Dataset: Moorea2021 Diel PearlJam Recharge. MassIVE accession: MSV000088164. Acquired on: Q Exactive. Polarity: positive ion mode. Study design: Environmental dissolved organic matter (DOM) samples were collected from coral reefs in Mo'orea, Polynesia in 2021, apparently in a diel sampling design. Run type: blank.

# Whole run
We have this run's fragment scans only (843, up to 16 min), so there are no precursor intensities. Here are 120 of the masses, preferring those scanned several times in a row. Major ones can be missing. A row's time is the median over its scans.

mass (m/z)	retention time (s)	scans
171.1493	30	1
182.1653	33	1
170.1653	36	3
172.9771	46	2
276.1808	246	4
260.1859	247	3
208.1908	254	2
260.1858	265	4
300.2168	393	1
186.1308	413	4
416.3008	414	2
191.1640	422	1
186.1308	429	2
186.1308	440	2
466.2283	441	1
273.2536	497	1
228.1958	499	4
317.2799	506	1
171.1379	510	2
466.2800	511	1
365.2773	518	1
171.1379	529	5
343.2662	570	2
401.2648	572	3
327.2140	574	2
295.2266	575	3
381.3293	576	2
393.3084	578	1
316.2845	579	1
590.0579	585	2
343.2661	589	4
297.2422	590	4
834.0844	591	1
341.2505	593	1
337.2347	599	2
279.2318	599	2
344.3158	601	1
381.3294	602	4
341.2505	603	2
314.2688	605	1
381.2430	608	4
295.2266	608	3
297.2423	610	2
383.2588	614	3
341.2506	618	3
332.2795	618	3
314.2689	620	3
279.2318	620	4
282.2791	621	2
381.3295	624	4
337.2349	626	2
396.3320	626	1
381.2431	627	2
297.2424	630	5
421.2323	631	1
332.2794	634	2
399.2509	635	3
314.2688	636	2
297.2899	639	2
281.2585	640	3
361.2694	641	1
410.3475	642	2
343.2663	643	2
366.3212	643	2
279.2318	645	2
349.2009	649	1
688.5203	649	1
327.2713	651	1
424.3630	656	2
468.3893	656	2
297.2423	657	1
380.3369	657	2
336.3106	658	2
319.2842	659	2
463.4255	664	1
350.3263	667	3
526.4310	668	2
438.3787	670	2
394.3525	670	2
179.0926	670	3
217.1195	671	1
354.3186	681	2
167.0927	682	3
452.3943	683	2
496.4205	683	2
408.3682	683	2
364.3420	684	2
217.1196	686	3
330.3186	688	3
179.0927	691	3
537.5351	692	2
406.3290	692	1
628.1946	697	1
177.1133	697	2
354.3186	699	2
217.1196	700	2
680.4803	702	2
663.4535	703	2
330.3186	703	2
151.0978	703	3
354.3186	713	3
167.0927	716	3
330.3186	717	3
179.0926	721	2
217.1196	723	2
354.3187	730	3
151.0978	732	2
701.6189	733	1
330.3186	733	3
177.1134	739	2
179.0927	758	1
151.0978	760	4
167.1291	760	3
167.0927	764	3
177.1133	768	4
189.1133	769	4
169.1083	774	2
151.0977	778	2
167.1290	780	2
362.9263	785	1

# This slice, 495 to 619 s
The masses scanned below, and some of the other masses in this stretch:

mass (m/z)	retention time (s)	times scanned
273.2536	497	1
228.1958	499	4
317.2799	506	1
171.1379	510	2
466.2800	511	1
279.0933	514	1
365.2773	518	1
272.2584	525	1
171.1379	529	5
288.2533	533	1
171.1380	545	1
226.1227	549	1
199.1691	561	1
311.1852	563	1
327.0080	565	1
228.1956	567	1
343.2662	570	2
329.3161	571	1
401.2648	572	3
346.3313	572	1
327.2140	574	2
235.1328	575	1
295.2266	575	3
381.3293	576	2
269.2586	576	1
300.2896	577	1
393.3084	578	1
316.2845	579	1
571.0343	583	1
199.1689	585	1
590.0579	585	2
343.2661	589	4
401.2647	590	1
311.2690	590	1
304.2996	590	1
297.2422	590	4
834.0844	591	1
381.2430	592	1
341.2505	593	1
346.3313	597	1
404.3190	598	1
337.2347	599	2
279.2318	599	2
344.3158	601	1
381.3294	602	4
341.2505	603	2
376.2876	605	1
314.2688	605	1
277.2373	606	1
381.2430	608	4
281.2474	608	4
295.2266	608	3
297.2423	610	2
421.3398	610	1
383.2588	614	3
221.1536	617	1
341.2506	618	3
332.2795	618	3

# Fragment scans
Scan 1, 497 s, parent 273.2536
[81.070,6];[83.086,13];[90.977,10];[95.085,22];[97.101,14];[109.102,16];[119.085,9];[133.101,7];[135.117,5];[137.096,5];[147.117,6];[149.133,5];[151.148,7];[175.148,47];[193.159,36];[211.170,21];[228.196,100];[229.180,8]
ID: Mass differences fit C2H7N to 228.196. Fragments with one fitting formula: 151.148 C11H19+, 97.101 C7H13+, 95.085 C7H11+, 83.086 C6H11+, 81.070 C6H9+. Ranked ion formulas (unconfirmed): C15H33N2O2+, score 0.14.

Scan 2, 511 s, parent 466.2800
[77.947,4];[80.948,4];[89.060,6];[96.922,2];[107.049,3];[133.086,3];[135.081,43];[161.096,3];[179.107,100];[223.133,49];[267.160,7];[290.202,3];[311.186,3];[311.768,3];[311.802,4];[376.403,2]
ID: Ion C25H40NO7+, likely [M+NH4]+ of C25H36O7; structure open. Likely class: Benzene and substituted derivatives.
Structure candidates for C25H36O7 [M+NH4]+, most likely first:
CC(C)(c1ccc(OCCOCCO)cc1)c1ccc(OCCOCCOCCO)cc1 (in silico), p=21%
something else, p=79%
Peak assignments:
267.160 = C15H23O4+
223.133 = C13H19O3+
179.107 = C11H15O2+
135.081 = C9H11O+

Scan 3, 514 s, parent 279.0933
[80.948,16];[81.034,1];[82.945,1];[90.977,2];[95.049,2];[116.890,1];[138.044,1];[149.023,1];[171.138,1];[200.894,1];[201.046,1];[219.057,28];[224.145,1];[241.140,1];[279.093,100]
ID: Tentative composition C18H16OP+. This spectrum alone may not be enough to confirm it.

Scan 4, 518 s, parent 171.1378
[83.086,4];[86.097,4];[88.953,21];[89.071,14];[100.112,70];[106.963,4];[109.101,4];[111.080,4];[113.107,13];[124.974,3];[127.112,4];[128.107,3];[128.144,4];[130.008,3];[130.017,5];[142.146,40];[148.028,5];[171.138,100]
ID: Ion C10H19O2+, likely [M+H]+ of C10H18O2; structure open. Much of the strong signal is not assigned to this ion.

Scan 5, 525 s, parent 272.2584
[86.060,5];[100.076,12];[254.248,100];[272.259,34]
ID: Ion C16H34NO2+, likely [M+H]+ of C16H33NO2; structure open.
Structure candidates for C16H33NO2 [M+H]+, most likely first:
CCCCCCCCCCCCN1CCOC(O)C1 (in silico), p=11%
something else, p=89%
Peak assignments:
272.259 = C16H34NO2+ precursor
254.248 = C16H32NO+ (loss of H2O)
100.076 = C5H10NO+
86.060 = C4H8NO+

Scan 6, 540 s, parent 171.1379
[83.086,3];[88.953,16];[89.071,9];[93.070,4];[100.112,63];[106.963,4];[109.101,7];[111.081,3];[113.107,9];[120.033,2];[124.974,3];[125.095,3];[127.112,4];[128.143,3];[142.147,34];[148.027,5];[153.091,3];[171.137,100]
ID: Ion C10H19O2+, likely [M+H]+ of C10H18O2; structure open.

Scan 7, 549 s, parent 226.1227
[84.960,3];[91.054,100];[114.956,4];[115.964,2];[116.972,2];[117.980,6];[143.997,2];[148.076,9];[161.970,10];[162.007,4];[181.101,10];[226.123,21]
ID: Ion formula C15H16NO+; adduct and structure open. Likely class: Benzene and substituted derivatives.
Peak assignments:
226.123 = C15H16NO+ precursor
181.101 = C14H13+ (loss of CH3NO)
148.076 = C9H10NO+ (loss of C6H6)
91.054 = C7H7+

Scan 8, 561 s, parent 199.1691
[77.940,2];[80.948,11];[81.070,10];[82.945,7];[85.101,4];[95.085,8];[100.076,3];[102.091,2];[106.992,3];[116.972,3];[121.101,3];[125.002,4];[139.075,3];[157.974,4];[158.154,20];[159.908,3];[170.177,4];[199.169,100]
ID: Ion C12H23O2+, likely [M+H]+ of C12H22O2; structure open.

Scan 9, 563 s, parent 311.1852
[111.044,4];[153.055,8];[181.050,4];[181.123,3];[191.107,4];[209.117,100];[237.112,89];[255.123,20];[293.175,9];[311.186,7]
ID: Ion C17H27O5+, likely [M+H]+ of C17H26O5; structure open.
Peak assignments:
311.186 = C17H27O5+ precursor
293.175 = C17H25O4+ (loss of H2O)
255.123 = C13H19O5+ (loss of C4H8)
237.112 = C13H17O4+ (loss of C4H10O)
209.117 = C12H17O3+
181.050 = C9H9O4+
153.055 = C8H9O3+

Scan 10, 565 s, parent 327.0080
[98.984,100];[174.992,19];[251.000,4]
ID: Tentative composition C9H19Cl3O4P+.
Structure candidates for C9H18Cl3O4P [M+H]+, most likely first:
Tris(2-chloropropyl) phosphate, CC(Cl)COP(=O)(OCC(C)Cl)OCC(C)Cl, p=39%
Tris(1-chloro-2-propyl)phosphate, CC(CCl)OP(=O)(OC(C)CCl)OC(C)CCl, p=17%
bis(1-chloropropan-2-yl) 2-chloropropyl phosphate, CC(Cl)COP(=O)(OC(C)CCl)OC(C)CCl, p=6%
1-chloropropan-2-yl bis(2-chloropropyl) phosphate, CC(Cl)COP(=O)(OCC(C)Cl)OC(C)CCl, p=4%
Tris(3-chloropropyl) phosphate, O=P(OCCCCl)(OCCCCl)OCCCCl, p=4%
something else, p=30%

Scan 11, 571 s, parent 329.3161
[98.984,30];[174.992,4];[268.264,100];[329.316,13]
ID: Tentatively N,N-dimethyl-3-(tetradecanoylamino)propan-1-amine oxide, CCCCCCCCCCCCCC(=O)NCCC[N+](C)(C)[O-] or a related isomer (C19H40N2O2, [M+H]+). Likely class: Fatty Acyls.
Peak assignments:
329.316 = C19H41N2O2+ precursor
268.264 = C17H34NO+ (loss of C2H7NO)

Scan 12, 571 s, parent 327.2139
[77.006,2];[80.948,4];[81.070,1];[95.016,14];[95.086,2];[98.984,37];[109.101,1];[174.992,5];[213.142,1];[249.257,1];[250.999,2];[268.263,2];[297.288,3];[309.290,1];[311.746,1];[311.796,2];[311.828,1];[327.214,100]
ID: Ion C16H32NaO5+, likely [M+Na]+ of C16H32O5; structure open. Another ion of the same compound would help confirm this.
Peak assignments:
327.214 = C16H32NaO5+ precursor
95.086 = C7H11+

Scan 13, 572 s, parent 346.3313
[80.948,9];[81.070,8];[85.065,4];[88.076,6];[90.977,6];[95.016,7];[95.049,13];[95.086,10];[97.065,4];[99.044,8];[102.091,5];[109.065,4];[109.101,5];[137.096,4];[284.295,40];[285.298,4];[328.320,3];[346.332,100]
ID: Tentative composition C20H44NO3+.
Peak assignments:
346.332 = C20H44NO3+ precursor
284.295 = C18H38NO+ (loss of C2H6O2)
137.096 = C9H13O+
109.101 = C8H13+
109.065 = C7H9O+
102.091 = C5H12NO+
99.044 = C5H7O2+
97.065 = C6H9O+
95.086 = C7H11+
95.049 = C6H7O+
88.076 = C4H10NO+
85.065 = C5H9O+
81.070 = C6H9+

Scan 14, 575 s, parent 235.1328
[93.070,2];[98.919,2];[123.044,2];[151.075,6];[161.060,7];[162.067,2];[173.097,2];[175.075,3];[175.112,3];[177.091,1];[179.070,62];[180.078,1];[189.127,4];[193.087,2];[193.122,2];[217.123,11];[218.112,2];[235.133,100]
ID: Ion formula C14H19O3+; adduct and structure open.
Peak assignments:
235.133 = C14H19O3+ precursor
217.123 = C14H17O2+ (loss of H2O)
189.127 = C13H17O+ (loss of CH2O2)
179.070 = C10H11O3+ (loss of C4H8)
175.112 = C12H15O+ (loss of C2H4O2)
175.075 = C11H11O2+ (loss of C3H8O)
161.060 = C10H9O2+ (loss of C4H10O)
151.075 = C9H11O2+ (loss of C5H8O)

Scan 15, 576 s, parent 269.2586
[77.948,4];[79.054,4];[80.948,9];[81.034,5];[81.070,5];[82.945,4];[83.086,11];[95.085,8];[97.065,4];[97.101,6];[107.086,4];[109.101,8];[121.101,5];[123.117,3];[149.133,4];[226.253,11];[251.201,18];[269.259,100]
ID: Tentative composition C16H33N2O+. Another ion of the same compound would help confirm this.
Peak assignments:
269.259 = C16H33N2O+ precursor
226.253 = C15H32N+ (loss of HNCO)
123.117 = C9H15+
121.101 = C9H13+
109.101 = C8H13+
107.086 = C8H11+
97.101 = C7H13+
97.065 = C6H9O+
95.085 = C7H11+
83.086 = C6H11+
81.070 = C6H9+
81.034 = C5H5O+
79.054 = C6H7+

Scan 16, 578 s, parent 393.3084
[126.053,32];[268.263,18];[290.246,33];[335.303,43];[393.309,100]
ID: Likely Myristamidopropyl betaine, CCCCCCCCCCCCCC(=O)NCCC[N+](C)(C)CC(=O)[O-] or a close isomer (C21H42N2O3, [M+Na]+).
Peak assignments:
393.309 = C21H42N2NaO3+ precursor
335.303 = C19H40N2NaO+ (loss of C2H2O2)
290.246 = C17H33NNaO+
268.263 = C17H34NO+
126.053 = C4H9NNaO2+

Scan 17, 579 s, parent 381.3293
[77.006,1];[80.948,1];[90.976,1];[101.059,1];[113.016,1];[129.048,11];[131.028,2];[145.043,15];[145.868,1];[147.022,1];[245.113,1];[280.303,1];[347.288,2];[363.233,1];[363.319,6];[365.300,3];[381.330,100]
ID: Mass differences fit H2O to 363.319. Fragments with one fitting formula: 101.059 C5H9O2+.

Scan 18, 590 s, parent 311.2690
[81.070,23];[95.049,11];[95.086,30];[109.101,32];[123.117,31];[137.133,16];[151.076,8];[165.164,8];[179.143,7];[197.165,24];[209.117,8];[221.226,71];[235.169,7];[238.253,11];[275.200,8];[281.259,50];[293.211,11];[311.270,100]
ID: Tentative composition C18H35N2O2+.
Peak assignments:
311.270 = C18H35N2O2+ precursor
281.259 = C17H33N2O+ (loss of CH2O)
238.253 = C16H32N+ (loss of C2H3NO2)
221.226 = C16H29+ (loss of C2H6N2O2)
197.165 = C11H21N2O+
179.143 = C12H19O+
165.164 = C12H21+
151.076 = C9H11O2+
137.133 = C10H17+
123.117 = C9H15+
109.101 = C8H13+
95.086 = C7H11+
95.049 = C6H7O+
81.070 = C6H9+

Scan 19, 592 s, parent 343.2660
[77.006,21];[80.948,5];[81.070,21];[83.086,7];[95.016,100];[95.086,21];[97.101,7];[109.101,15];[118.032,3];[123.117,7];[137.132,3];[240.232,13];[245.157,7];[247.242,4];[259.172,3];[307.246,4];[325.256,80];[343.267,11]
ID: Ion C20H39O2S+, likely [M+H]+ of C20H38O2S; structure open.
Structure candidates for C20H38O2S [M+H]+, most likely first:
CCCCCC=CCC=CCCCCCCCCS(=O)CCO (in silico), p=18%
something else, p=82%
Peak assignments:
343.267 = C20H39O2S+ precursor
325.256 = C20H37OS+ (loss of H2O)
307.246 = C20H35S+ (loss of 2 H2O)
247.242 = C18H31+
245.157 = C13H25O2S+ (loss of C7H14)
123.117 = C9H15+
109.101 = C8H13+
97.101 = C7H13+
95.086 = C7H11+
95.016 = C2H7O2S+
83.086 = C6H11+
81.070 = C6H9+
77.006 = C2H5OS+

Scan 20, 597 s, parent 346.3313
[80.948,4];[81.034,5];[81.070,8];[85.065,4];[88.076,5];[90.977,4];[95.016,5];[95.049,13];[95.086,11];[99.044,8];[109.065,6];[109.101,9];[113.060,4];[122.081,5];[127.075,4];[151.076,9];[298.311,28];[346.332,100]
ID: Tentative composition C20H44NO3+.
Peak assignments:
346.332 = C20H44NO3+ precursor
298.311 = C19H40NO+ (loss of CH4O2)
127.075 = C7H11O2+
122.081 = C4H12NO3+
113.060 = C6H9O2+
109.101 = C8H13+
109.065 = C7H9O+
99.044 = C5H7O2+
95.086 = C7H11+
95.049 = C6H7O+
88.076 = C4H10NO+
85.065 = C5H9O+
81.070 = C6H9+
81.034 = C5H5O+

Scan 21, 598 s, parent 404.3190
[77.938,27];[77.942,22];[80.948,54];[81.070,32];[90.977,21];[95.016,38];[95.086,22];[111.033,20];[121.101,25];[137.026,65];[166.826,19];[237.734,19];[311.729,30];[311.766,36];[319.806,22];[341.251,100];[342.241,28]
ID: Fragments with one fitting formula: 95.086 C7H11+, 81.070 C6H9+.

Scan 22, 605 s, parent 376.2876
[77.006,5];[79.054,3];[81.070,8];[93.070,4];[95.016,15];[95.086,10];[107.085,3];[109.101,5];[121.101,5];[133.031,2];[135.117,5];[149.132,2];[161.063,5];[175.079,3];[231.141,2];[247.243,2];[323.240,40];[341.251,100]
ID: Mass differences fit H2O + NH3 to 341.251. Ranked ion formulas (unconfirmed): C20H42NO3S+, score 0.58. Top candidate: [M+H]+ of C20H41NO3S. Assuming C20H42NO3S+: assigned ions: 341.251 C20H37O2S+, 323.240 C20H35OS+, 161.063 C7H13O2S+, 135.117 C10H15+, 121.101 C9H13+, 109.101 C8H13+, 95.086 C7H11+, 95.016 C2H7O2S+, 93.070 C7H9+, 81.070 C6H9+, 77.006 C2H5OS+.

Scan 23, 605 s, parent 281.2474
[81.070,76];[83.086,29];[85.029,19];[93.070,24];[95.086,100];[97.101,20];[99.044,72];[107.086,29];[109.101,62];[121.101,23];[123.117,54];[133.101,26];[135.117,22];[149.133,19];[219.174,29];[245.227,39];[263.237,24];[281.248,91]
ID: Ion formula C18H33O2+; adduct and structure open.
Peak assignments:
281.248 = C18H33O2+ precursor
263.237 = C18H31O+ (loss of H2O)
245.227 = C18H29+ (loss of 2 H2O)
219.174 = C15H23O+
149.133 = C11H17+
135.117 = C10H15+
133.101 = C10H13+
123.117 = C9H15+
121.101 = C9H13+
109.101 = C8H13+
107.086 = C8H11+
99.044 = C5H7O2+
97.101 = C7H13+
95.086 = C7H11+
93.070 = C7H9+
85.029 = C4H5O2+
83.086 = C6H11+
81.070 = C6H9+

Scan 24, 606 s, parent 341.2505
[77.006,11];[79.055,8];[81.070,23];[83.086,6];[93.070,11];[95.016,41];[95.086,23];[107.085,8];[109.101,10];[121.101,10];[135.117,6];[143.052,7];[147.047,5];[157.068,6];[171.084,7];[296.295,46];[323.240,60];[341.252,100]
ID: Mass differences fit H2O to 323.240. Fragments with one fitting formula: 135.117 C10H15+, 121.101 C9H13+, 109.101 C8H13+, 107.085 C8H11+, 95.086 C7H11+, 93.070 C7H9+, 83.086 C6H11+, 81.070 C6H9+, 79.055 C6H7+.

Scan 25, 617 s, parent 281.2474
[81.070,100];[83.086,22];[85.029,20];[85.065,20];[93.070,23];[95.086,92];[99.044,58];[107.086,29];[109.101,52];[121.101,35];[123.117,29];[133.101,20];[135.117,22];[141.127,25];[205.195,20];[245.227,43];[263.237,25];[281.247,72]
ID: Ion formula C18H33O2+; adduct and structure open. Likely class: Fatty Acyls.
Peak assignments:
281.247 = C18H33O2+ precursor
263.237 = C18H31O+ (loss of H2O)
245.227 = C18H29+ (loss of 2 H2O)
205.195 = C15H25+ (loss of C3H8O2)
141.127 = C9H17O+
135.117 = C10H15+
133.101 = C10H13+
123.117 = C9H15+
121.101 = C9H13+
109.101 = C8H13+
107.086 = C8H11+
99.044 = C5H7O2+
95.086 = C7H11+
93.070 = C7H9+
85.065 = C5H9O+
85.029 = C4H5O2+
83.086 = C6H11+
81.070 = C6H9+

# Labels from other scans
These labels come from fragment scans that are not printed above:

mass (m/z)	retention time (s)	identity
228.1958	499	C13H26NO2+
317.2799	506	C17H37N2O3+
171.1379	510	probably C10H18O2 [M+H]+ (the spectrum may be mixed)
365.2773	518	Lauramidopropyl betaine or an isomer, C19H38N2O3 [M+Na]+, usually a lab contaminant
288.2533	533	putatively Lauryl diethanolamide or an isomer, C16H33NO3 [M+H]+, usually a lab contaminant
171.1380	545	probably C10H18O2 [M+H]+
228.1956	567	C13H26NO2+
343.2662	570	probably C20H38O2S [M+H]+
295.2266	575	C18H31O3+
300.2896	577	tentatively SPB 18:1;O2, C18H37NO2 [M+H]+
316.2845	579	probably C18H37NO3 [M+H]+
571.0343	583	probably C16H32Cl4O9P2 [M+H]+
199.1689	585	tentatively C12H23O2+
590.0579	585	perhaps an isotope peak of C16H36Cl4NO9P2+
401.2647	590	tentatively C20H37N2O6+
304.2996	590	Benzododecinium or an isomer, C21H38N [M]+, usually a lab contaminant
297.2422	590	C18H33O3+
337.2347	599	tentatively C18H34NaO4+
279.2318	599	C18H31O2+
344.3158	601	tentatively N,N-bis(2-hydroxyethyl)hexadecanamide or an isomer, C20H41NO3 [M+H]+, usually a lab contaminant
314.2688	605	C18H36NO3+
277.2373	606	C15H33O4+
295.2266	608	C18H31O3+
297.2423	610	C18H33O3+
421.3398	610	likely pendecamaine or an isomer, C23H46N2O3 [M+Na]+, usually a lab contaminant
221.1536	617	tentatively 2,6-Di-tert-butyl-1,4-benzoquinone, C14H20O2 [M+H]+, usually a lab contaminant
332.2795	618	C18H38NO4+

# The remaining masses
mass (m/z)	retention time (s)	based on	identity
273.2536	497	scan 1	no label
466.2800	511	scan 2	probably C25H36O7 [M+NH4]+
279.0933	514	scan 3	tentatively C18H16OP+
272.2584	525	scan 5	probably C16H33NO2 [M+H]+
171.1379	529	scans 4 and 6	probably C10H18O2 [M+H]+ (the spectrum may be mixed)
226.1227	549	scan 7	C15H16NO+
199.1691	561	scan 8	probably C12H22O2 [M+H]+
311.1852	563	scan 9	probably C17H26O5 [M+H]+
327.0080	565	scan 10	tentatively C9H19Cl3O4P+
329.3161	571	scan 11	tentatively N,N-dimethyl-3-(tetradecanoylamino)propan-1-amine oxide or an isomer, C19H40N2O2 [M+H]+, usually a lab contaminant
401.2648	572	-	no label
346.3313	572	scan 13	tentatively C20H44NO3+
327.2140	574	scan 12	probably C16H32O5 [M+Na]+
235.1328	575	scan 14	C14H19O3+
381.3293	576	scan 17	no label
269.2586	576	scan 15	tentatively C16H33N2O+
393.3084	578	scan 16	likely Myristamidopropyl betaine or an isomer, C21H42N2O3 [M+Na]+, usually a lab contaminant
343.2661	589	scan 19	probably C20H38O2S [M+H]+
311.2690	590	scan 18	tentatively C18H35N2O2+
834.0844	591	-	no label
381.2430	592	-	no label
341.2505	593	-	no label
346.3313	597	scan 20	tentatively C20H44NO3+
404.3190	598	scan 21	no label
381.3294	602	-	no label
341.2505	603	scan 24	no label
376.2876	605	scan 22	no label
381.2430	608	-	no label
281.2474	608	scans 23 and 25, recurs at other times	C18H33O2+ (perhaps background, or a peak's tail)
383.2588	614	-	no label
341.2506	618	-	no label